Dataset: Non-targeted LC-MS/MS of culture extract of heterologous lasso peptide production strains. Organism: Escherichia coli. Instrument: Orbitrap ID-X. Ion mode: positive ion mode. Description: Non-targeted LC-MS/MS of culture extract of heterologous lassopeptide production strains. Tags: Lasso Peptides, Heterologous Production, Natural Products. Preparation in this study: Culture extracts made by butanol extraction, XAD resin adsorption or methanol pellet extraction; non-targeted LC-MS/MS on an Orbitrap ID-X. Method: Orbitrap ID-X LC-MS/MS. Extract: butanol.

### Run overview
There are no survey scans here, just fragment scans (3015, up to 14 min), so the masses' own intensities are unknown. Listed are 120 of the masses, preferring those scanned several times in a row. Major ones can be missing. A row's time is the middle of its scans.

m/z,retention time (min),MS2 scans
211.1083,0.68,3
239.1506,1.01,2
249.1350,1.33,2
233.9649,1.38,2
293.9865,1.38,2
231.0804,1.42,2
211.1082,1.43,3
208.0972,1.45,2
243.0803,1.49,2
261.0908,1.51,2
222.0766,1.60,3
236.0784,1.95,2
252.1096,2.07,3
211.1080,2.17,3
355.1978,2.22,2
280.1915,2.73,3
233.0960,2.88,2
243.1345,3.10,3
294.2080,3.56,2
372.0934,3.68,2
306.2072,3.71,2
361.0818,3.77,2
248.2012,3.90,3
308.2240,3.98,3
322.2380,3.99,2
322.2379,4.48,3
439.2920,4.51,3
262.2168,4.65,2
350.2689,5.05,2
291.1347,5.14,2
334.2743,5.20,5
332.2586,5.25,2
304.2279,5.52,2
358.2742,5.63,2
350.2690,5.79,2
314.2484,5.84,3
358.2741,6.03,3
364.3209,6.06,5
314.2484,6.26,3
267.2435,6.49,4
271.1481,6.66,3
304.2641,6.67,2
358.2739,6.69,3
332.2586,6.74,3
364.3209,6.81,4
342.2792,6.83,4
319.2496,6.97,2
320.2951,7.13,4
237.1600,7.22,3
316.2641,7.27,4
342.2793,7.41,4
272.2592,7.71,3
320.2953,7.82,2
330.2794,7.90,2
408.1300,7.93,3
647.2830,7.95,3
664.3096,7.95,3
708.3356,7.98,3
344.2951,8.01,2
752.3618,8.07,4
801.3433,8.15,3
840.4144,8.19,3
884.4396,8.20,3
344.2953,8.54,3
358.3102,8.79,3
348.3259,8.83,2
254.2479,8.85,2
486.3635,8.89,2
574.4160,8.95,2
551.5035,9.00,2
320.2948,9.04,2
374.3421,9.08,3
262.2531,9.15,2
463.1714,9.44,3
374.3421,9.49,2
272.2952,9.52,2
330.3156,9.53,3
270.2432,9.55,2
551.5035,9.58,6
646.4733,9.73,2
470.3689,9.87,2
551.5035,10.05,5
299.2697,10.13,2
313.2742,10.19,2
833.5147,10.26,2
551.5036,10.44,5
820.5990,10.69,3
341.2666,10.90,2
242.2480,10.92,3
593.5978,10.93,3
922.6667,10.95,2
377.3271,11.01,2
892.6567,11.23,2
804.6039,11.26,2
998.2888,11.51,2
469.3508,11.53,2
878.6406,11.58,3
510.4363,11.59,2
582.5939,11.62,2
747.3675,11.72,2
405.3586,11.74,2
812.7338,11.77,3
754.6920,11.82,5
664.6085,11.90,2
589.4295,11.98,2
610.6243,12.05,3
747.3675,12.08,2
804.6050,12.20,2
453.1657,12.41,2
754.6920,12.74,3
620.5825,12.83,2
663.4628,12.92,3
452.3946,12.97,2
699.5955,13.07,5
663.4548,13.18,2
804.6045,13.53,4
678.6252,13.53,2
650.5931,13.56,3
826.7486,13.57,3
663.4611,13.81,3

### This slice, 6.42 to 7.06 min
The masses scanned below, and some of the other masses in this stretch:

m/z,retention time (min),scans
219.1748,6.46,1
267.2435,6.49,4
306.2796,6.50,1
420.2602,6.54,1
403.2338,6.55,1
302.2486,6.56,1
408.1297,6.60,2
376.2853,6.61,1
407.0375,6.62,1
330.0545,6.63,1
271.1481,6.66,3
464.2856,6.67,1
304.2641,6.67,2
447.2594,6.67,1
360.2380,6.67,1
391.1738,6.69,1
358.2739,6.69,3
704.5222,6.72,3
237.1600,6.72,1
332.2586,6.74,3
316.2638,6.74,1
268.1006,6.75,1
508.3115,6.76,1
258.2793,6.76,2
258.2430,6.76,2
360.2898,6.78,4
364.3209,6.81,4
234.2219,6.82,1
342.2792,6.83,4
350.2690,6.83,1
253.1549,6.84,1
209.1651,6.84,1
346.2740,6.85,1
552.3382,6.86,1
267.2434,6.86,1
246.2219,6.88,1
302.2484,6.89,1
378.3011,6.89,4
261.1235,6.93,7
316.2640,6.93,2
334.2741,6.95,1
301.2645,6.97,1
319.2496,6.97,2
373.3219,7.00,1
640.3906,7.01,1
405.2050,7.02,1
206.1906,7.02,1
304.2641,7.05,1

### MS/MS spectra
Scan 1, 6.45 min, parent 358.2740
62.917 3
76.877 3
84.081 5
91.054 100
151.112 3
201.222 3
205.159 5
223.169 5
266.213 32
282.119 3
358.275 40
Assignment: Best ion formula, uncertain: C23H36NO2+.
Assigned peaks: 84.081 = C5H10N+; 91.054 = C7H7+; 205.159 = C14H21O+; 223.169 = C14H23O2+; 358.275 = C23H36NO2+ (precursor)

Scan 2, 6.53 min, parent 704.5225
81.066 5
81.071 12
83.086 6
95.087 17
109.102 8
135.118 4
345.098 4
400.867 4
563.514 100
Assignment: Ion formula C38H75NO8P+; adduct and structure open.
Assigned peaks: 83.086 = C6H11+; 563.514 = C33H72O4P+

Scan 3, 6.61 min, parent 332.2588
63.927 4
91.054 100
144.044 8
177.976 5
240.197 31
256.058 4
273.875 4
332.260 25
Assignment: Ion formula C21H34NO2+; adduct and structure open. This scan alone may not settle the call.
Assigned peaks: 91.054 = C7H7+; 144.044 = C9H6NO+; 332.260 = C21H34NO2+ (precursor)

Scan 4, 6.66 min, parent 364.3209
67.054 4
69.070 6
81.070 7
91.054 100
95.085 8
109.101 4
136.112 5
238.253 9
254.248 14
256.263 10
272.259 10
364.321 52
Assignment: Tentatively benzoxonium chloride, CCCCCCCCCCCC[N+](CCO)(CCO)Cc1ccccc1 or a related isomer (C23H42NO2, [M]+).
Assigned peaks: 69.070 = C5H9+; 81.070 = C6H9+; 91.054 = C7H7+; 95.085 = C7H11+; 136.112 = C9H14N+; 238.253 = C16H32N+; 254.248 = C16H32NO+; 256.263 = C16H34NO+; 272.259 = C16H34NO2+; 364.321 = C23H42NO2+ (precursor)

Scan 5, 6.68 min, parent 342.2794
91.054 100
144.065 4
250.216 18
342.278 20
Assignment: Ion formula C23H36NO+; adduct and structure open.
Assigned peaks: 91.054 = C7H7+; 250.216 = C16H28NO+; 342.278 = C23H36NO+ (precursor)
Possible structures for C23H35NO [M+H]+ (probability): 0.08 1-(8-benzyl-8-azabicyclo[3.2.1]octan-3-yl)nonan-1-one, CCCCCCCCC(=O)C1CC2CCC(C1)N2Cc1ccccc1; 0.07 1-(9-benzyl-9-azabicyclo[3.3.1]nonan-3-yl)octan-1-one, CCCCCCCC(=O)C1CC2CCCC(C1)N2Cc1ccccc1; 0.85 not listed

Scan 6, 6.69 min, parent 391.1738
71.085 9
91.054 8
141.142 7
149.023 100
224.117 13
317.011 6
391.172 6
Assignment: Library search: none. Tentative formulas, best first: C19H28NaO7+ 0.11. Fragments with one fitting formula: 91.054 C7H7+, 71.085 C5H11+.

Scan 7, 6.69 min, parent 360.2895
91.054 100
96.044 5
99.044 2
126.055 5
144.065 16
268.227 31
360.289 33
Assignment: Ion formula C23H38NO2+; adduct and structure open. This scan alone may not settle the call.
Assigned peaks: 91.054 = C7H7+; 96.044 = C5H6NO+; 126.055 = C6H8NO2+; 268.227 = C16H30NO2+; 360.289 = C23H38NO2+ (precursor)

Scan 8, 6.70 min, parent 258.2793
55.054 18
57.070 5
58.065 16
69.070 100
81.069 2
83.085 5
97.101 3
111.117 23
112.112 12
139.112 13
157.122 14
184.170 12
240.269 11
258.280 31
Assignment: Likely formula C16H35NO ([M+H]+, ion C16H36NO+).
Assigned peaks: 55.054 = C4H7+; 57.070 = C4H9+; 58.065 = C3H8N+; 69.070 = C5H9+; 83.085 = C6H11+; 111.117 = C8H15+; 112.112 = C7H14N+; 240.269 = C16H34N+; 258.280 = C16H36NO+ (precursor)

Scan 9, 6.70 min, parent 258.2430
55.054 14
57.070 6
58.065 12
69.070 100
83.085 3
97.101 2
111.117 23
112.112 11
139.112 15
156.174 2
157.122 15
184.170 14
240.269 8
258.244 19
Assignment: Likely formula C15H31NO2 ([M+H]+, ion C15H32NO2+).
Assigned peaks: 55.054 = C4H7+; 57.070 = C4H9+; 58.065 = C3H8N+; 69.070 = C5H9+; 111.117 = C8H15+; 112.112 = C7H14N+; 139.112 = C9H15O+; 157.122 = C9H17O2+; 184.170 = C11H22NO+; 258.244 = C15H32NO2+ (precursor)

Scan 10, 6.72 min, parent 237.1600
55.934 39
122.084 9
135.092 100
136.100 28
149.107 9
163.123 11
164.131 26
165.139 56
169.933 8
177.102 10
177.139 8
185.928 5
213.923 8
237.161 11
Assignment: Best ion formula, uncertain: C13H21N2O2+.
Assigned peaks: 135.092 = C8H11N2+; 136.100 = C8H12N2+•; 149.107 = C9H13N2+; 163.123 = C10H15N2+; 164.131 = C10H16N2+•; 165.139 = C10H17N2+; 177.102 = C10H13N2O+; 177.139 = C11H17N2+; 237.161 = C13H21N2O2+ (precursor)

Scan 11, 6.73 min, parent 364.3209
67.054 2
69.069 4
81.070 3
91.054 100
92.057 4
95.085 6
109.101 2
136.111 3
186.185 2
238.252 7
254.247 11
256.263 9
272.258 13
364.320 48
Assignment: Tentatively benzoxonium chloride, CCCCCCCCCCCC[N+](CCO)(CCO)Cc1ccccc1 or a related isomer (C23H42NO2, [M]+).
Assigned peaks: 91.054 = C7H7+; 95.085 = C7H11+; 238.252 = C16H32N+; 254.247 = C16H32NO+; 256.263 = C16H34NO+; 272.258 = C16H34NO2+; 364.320 = C23H42NO2+ (precursor)

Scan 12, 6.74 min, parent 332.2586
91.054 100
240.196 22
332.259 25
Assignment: Likely formula C21H33NO2 ([M+H]+, ion C21H34NO2+).
Assigned peaks: 91.054 = C7H7+; 240.196 = C14H26NO2+; 332.259 = C21H34NO2+ (precursor)

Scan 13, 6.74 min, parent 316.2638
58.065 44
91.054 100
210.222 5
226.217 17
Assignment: Ion formula C21H34NO+; adduct and structure open.
Assigned peaks: 58.065 = C3H8N+; 91.054 = C7H7+; 210.222 = C14H28N+; 226.217 = C14H28NO+
Possible structures (probability): 0.28 CC1(C)C2CCC1(C)C(OCC[N+](C)(C)Cc1ccccc1)C2 as [M]+; 0.07 1-benzyl-2-ethenyl-4-octylpyrrolidin-3-ol, C=CC1C(O)C(CCCCCCCC)CN1Cc1ccccc1 as [M+H]+; 0.65 not listed

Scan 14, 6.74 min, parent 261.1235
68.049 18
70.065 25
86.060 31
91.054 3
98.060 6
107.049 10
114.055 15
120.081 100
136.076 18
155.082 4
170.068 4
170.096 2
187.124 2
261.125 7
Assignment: Likely formula C14H16N2O3 ([M+H]+, ion C14H17N2O3+). Class: Carboxylic acids and derivatives.
Assigned peaks: 68.049 = C4H6N+; 70.065 = C4H8N+; 86.060 = C4H8NO+; 98.060 = C5H8NO+; 107.049 = C7H7O+; 114.055 = C5H8NO2+; 120.081 = C8H10N+; 136.076 = C8H10NO+; 261.125 = C14H17N2O3+ (precursor)

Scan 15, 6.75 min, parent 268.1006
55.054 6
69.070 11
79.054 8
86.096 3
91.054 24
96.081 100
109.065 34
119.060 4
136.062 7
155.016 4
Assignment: Likely formula C13H17NO3S ([M+H]+, ion C13H18NO3S+). Class: Benzene and substituted derivatives.
Assigned peaks: 55.054 = C4H7+; 69.070 = C5H9+; 79.054 = C6H7+; 91.054 = C7H7+; 96.081 = C6H10N+; 109.065 = C7H9O+
Possible structures (probability): 0.30 5-cyanopentyl 4-methylbenzenesulfonate, Cc1ccc(S(=O)(=O)OCCCCCC#N)cc1 as [M+H]+; 0.07 (cyclohexylideneamino) 4-methylbenzenesulfonate, Cc1ccc(S(=O)(=O)ON=C2CCCCC2)cc1 as [M+H]+; 0.03 6-[(4-methylphenyl)sulfonylamino]hexanoic acid, Cc1ccc(S(=O)(=O)NCCCCCC(=O)O)cc1 as [M+H-H2O]+; 0.60 not listed

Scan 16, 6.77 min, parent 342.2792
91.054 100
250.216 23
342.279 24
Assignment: Ion formula C23H36NO+; adduct and structure open.
Assigned peaks: 91.054 = C7H7+; 250.216 = C16H28NO+; 342.279 = C23H36NO+ (precursor)

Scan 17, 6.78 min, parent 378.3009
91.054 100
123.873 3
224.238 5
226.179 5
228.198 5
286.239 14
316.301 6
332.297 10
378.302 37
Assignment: Ion formula C23H40NO3+; adduct and structure open.
Assigned peaks: 91.054 = C7H7+; 224.238 = C15H30N+; 226.179 = C13H24NO2+; 378.302 = C23H40NO3+ (precursor)

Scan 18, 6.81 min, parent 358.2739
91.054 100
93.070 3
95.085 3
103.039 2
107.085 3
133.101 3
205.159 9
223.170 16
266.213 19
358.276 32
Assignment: Best ion formula, uncertain: C23H36NO2+.
Assigned peaks: 91.054 = C7H7+; 205.159 = C14H21O+; 358.276 = C23H36NO2+ (precursor)

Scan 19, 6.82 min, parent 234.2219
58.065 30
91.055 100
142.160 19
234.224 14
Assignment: Likely formula C16H27N ([M+H]+, ion C16H28N+).
Assigned peaks: 58.065 = C3H8N+; 91.055 = C7H7+; 234.224 = C16H28N+ (precursor)

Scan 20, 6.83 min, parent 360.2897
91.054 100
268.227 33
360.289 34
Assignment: Likely formula C23H37NO2 ([M+H]+, ion C23H38NO2+).
Assigned peaks: 91.054 = C7H7+; 268.227 = C16H30NO2+; 360.289 = C23H38NO2+ (precursor)
Possible structures for C23H38NO2 [M]+ (probability): 0.11 benzyl-dimethyl-(11-prop-2-enoyloxyundecyl)azanium, C=CC(=O)OCCCCCCCCCCC[N+](C)(C)Cc1ccccc1; 0.89 not listed

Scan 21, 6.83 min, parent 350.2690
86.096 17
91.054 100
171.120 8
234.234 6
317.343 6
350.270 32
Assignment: Likely formula C21H35NO3 ([M+H]+, ion C21H36NO3+).
Assigned peaks: 86.096 = C5H12N+; 91.054 = C7H7+; 350.270 = C21H36NO3+ (precursor)
Possible structures for C21H35NO3 [M+H]+ (probability): 0.28 [1-(diethylamino)-3-phenylmethoxypropan-2-yl] heptanoate, CCCCCCC(=O)OC(COCc1ccccc1)CN(CC)CC; 0.72 not listed

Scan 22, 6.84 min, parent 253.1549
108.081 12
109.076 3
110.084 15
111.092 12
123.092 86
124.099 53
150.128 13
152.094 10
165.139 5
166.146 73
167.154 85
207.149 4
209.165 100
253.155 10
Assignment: Likely formula C13H20N2O3 ([M+H]+, ion C13H21N2O3+).
Assigned peaks: 108.081 = C7H10N+; 111.092 = C6H11N2+; 123.092 = C7H11N2+; 150.128 = C10H16N+; 165.139 = C10H17N2+; 167.154 = C10H19N2+; 209.165 = C12H21N2O+; 253.155 = C13H21N2O3+ (precursor)

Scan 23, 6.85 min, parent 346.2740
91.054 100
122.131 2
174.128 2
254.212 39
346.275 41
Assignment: Ion formula C22H36NO2+; adduct and structure open.
Assigned peaks: 91.054 = C7H7+; 254.212 = C15H28NO2+; 346.275 = C22H36NO2+ (precursor)
Possible structures for C22H36NO2 [M]+ (probability): 0.10 CC1C(OCC(O)C[N+](C)(C)Cc2ccccc2)C2CCC1C2(C)C; 0.90 not listed

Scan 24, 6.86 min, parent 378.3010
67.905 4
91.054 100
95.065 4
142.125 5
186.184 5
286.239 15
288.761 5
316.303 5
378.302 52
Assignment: Ion formula C23H40NO3+; adduct and structure open. This scan alone may not settle the call.
Assigned peaks: 91.054 = C7H7+; 186.184 = C11H24NO+; 378.302 = C23H40NO3+ (precursor)

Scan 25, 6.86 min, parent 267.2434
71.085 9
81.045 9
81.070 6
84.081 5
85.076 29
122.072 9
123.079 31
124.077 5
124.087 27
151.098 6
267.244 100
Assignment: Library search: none. Formula: undetermined. Fragments with one fitting formula: 85.076 C4H9N2+, 84.081 C5H10N+, 81.070 C6H9+, 81.045 C4H5N2+, 71.085 C5H11+.

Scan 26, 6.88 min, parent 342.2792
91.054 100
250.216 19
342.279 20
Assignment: Likely formula C23H35NO ([M+H]+, ion C23H36NO+).
Assigned peaks: 91.054 = C7H7+; 250.216 = C16H28NO+; 342.279 = C23H36NO+ (precursor)
Possible structures for C23H35NO [M+H]+ (probability): 0.08 1-(8-benzyl-8-azabicyclo[3.2.1]octan-3-yl)nonan-1-one, CCCCCCCCC(=O)C1CC2CCC(C1)N2Cc1ccccc1; 0.07 1-(9-benzyl-9-azabicyclo[3.3.1]nonan-3-yl)octan-1-one, CCCCCCCC(=O)C1CC2CCCC(C1)N2Cc1ccccc1; 0.85 not listed

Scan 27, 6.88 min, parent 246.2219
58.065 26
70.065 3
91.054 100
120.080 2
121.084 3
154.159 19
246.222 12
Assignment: Ion formula C17H28N+; adduct and structure open.
Assigned peaks: 58.065 = C3H8N+; 91.054 = C7H7+; 154.159 = C10H20N+; 246.222 = C17H28N+ (precursor)

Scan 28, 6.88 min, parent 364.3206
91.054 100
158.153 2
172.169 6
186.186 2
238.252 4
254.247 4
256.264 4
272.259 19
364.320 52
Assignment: Tentatively benzoxonium chloride, CCCCCCCCCCCC[N+](CCO)(CCO)Cc1ccccc1 or a related isomer (C23H42NO2, [M]+). Class: Benzene and substituted derivatives.
Assigned peaks: 91.054 = C7H7+; 172.169 = C10H22NO+; 254.247 = C16H32NO+; 272.259 = C16H34NO2+; 364.320 = C23H42NO2+ (precursor)

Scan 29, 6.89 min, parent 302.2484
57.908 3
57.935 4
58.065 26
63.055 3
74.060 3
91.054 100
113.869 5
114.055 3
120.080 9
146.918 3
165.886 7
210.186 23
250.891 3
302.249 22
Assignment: Ion formula C20H32NO+; adduct and structure open.
Assigned peaks: 58.065 = C3H8N+; 91.054 = C7H7+; 120.080 = C8H10N+; 210.186 = C13H24NO+; 302.249 = C20H32NO+ (precursor)
Possible structures for C20H32NO [M]+ (probability): 0.08 C=CC(=O)CCCCCCCC[N+](C)(C)Cc1ccccc1 (in silico); 0.05 C=CCCCCCCCC(=O)C[N+](C)(C)Cc1ccccc1 (in silico); 0.87 not listed

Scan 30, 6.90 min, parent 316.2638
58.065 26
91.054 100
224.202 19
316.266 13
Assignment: Likely formula C21H34NO ([M]+, ion C21H34NO+).
Assigned peaks: 58.065 = C3H8N+; 91.054 = C7H7+; 316.266 = C21H34NO+ (precursor)
Possible structures for C21H34NO [M]+ (probability): 0.08 C=CC(=O)CCCCCCCCC[N+](C)(C)Cc1ccccc1 (in silico); 0.04 C=C(C)C(=O)CCCCCCCC[N+](C)(C)Cc1ccccc1 (in silico); 0.03 C=CCCCCCCCCC(=O)C[N+](C)(C)Cc1ccccc1 (in silico); 0.85 not listed

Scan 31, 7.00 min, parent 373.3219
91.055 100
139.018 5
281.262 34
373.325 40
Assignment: Likely formula C24H40N2O ([M+H]+, ion C24H41N2O+).
Assigned peaks: 91.055 = C7H7+; 373.325 = C24H41N2O+ (precursor)

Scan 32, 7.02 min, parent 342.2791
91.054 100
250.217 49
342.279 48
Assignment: Likely formula C23H35NO ([M+H]+, ion C23H36NO+).
Assigned peaks: 91.054 = C7H7+; 250.217 = C16H28NO+; 342.279 = C23H36NO+ (precursor)
Possible structures for C23H35NO [M+H]+ (probability): 0.08 1-(8-benzyl-8-azabicyclo[3.2.1]octan-3-yl)nonan-1-one, CCCCCCCCC(=O)C1CC2CCC(C1)N2Cc1ccccc1; 0.06 1-(9-benzyl-9-azabicyclo[3.3.1]nonan-3-yl)octan-1-one, CCCCCCCC(=O)C1CC2CCCC(C1)N2Cc1ccccc1; 0.86 not listed

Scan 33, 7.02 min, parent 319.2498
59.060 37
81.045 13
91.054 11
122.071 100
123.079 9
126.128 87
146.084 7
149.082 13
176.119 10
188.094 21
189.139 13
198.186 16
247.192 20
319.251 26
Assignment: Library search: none. Tentative formulas, best first: C18H31N4O+ 0.34. Fragments with one fitting formula: 126.128 C8H16N+, 122.071 C6H8N3+, 91.054 C7H7+, 81.045 C4H5N2+, 59.060 C2H7N2+.

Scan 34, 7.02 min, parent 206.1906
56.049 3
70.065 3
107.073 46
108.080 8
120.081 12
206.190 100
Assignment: Likely formula C14H23N ([M+H]+, ion C14H24N+).
Assigned peaks: 56.049 = C3H6N+; 70.065 = C4H8N+; 107.073 = C7H9N+•; 108.080 = C7H10N+; 120.081 = C8H10N+; 206.190 = C14H24N+ (precursor)
Possible structures for C14H23N [M+H]+ (probability): 0.08 N-heptyl-4-methylaniline, CCCCCCCNc1ccc(C)cc1; 0.07 4-methyl-N-(5-methylhexyl)aniline, Cc1ccc(NCCCCC(C)C)cc1; 0.85 not listed

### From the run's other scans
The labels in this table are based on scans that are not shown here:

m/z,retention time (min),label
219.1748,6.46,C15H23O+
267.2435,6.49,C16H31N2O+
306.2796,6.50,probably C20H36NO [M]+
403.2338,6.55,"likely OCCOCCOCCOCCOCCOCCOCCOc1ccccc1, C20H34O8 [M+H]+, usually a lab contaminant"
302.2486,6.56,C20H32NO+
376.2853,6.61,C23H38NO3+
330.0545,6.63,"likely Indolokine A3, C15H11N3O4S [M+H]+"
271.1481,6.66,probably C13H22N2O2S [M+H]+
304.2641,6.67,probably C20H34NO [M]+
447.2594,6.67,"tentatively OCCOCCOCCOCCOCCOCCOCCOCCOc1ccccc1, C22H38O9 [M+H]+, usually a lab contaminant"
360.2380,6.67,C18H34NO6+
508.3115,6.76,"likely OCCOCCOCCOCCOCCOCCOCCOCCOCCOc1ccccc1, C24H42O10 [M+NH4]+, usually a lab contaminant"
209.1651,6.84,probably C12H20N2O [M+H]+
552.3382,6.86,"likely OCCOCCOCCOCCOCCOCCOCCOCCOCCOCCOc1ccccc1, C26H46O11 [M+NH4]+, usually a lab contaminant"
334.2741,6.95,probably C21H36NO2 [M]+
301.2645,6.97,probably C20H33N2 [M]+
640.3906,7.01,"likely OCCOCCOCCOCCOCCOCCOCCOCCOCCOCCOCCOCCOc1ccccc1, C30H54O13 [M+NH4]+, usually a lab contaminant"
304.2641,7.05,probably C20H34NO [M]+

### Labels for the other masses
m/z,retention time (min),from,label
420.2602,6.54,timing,"probably [M+NH4]+ of the molecule that gives 403.2338 (likely OCCOCCOCCOCCOCCOCCOCCOc1ccccc1), usually a lab contaminant"
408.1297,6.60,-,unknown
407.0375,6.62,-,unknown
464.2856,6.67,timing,"probably [M+NH4]+ of the molecule that gives 447.2594 (tentatively OCCOCCOCCOCCOCCOCCOCCOCCOc1ccccc1), usually a lab contaminant"
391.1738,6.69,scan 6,unknown
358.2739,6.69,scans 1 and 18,tentatively C23H36NO2+
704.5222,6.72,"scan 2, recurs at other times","C38H75NO8P+ (perhaps background, or a peak's tail)"
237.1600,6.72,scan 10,tentatively C13H21N2O2+
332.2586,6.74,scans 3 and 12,probably C21H33NO2 [M+H]+
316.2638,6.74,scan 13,C21H34NO+
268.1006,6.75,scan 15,probably C13H17NO3S [M+H]+
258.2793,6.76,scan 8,probably C16H35NO [M+H]+
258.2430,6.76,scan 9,probably C15H31NO2 [M+H]+
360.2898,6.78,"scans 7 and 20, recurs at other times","probably C23H37NO2 [M+H]+ (perhaps background, or a peak's tail)"
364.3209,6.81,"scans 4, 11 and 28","tentatively benzoxonium chloride or an isomer, C23H42NO2 [M]+, usually a lab contaminant"
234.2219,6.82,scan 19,probably C16H27N [M+H]+
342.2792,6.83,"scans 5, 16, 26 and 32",probably C23H35NO [M+H]+
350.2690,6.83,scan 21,probably C21H35NO3 [M+H]+
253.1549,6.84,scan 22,probably C13H20N2O3 [M+H]+
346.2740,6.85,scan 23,C22H36NO2+
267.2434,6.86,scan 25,unknown
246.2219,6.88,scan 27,C17H28N+
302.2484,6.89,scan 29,C20H32NO+
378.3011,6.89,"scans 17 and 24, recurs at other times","C23H40NO3+ (perhaps background, or a peak's tail)"
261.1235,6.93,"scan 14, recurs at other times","probably C14H16N2O3 [M+H]+ (perhaps background, or a peak's tail)"
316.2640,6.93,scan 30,probably C21H34NO [M]+
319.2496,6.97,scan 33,unknown
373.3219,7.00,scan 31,probably C24H40N2O [M+H]+
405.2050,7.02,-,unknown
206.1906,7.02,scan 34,probably C14H23N [M+H]+

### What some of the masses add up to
- At 6.55 min, 2 masses probably come from one molecule, likely OCCOCCOCCOCCOCCOCCOCCOc1ccccc1 (C20H34O8), usually a lab contaminant: 403.2338 [M+H]+ and 420.2602 [M+NH4]+.
- At 6.67 min, 2 masses probably come from one molecule, tentatively OCCOCCOCCOCCOCCOCCOCCOCCOc1ccccc1 (C22H38O9), usually a lab contaminant: 447.2594 [M+H]+ and 464.2856 [M+NH4]+.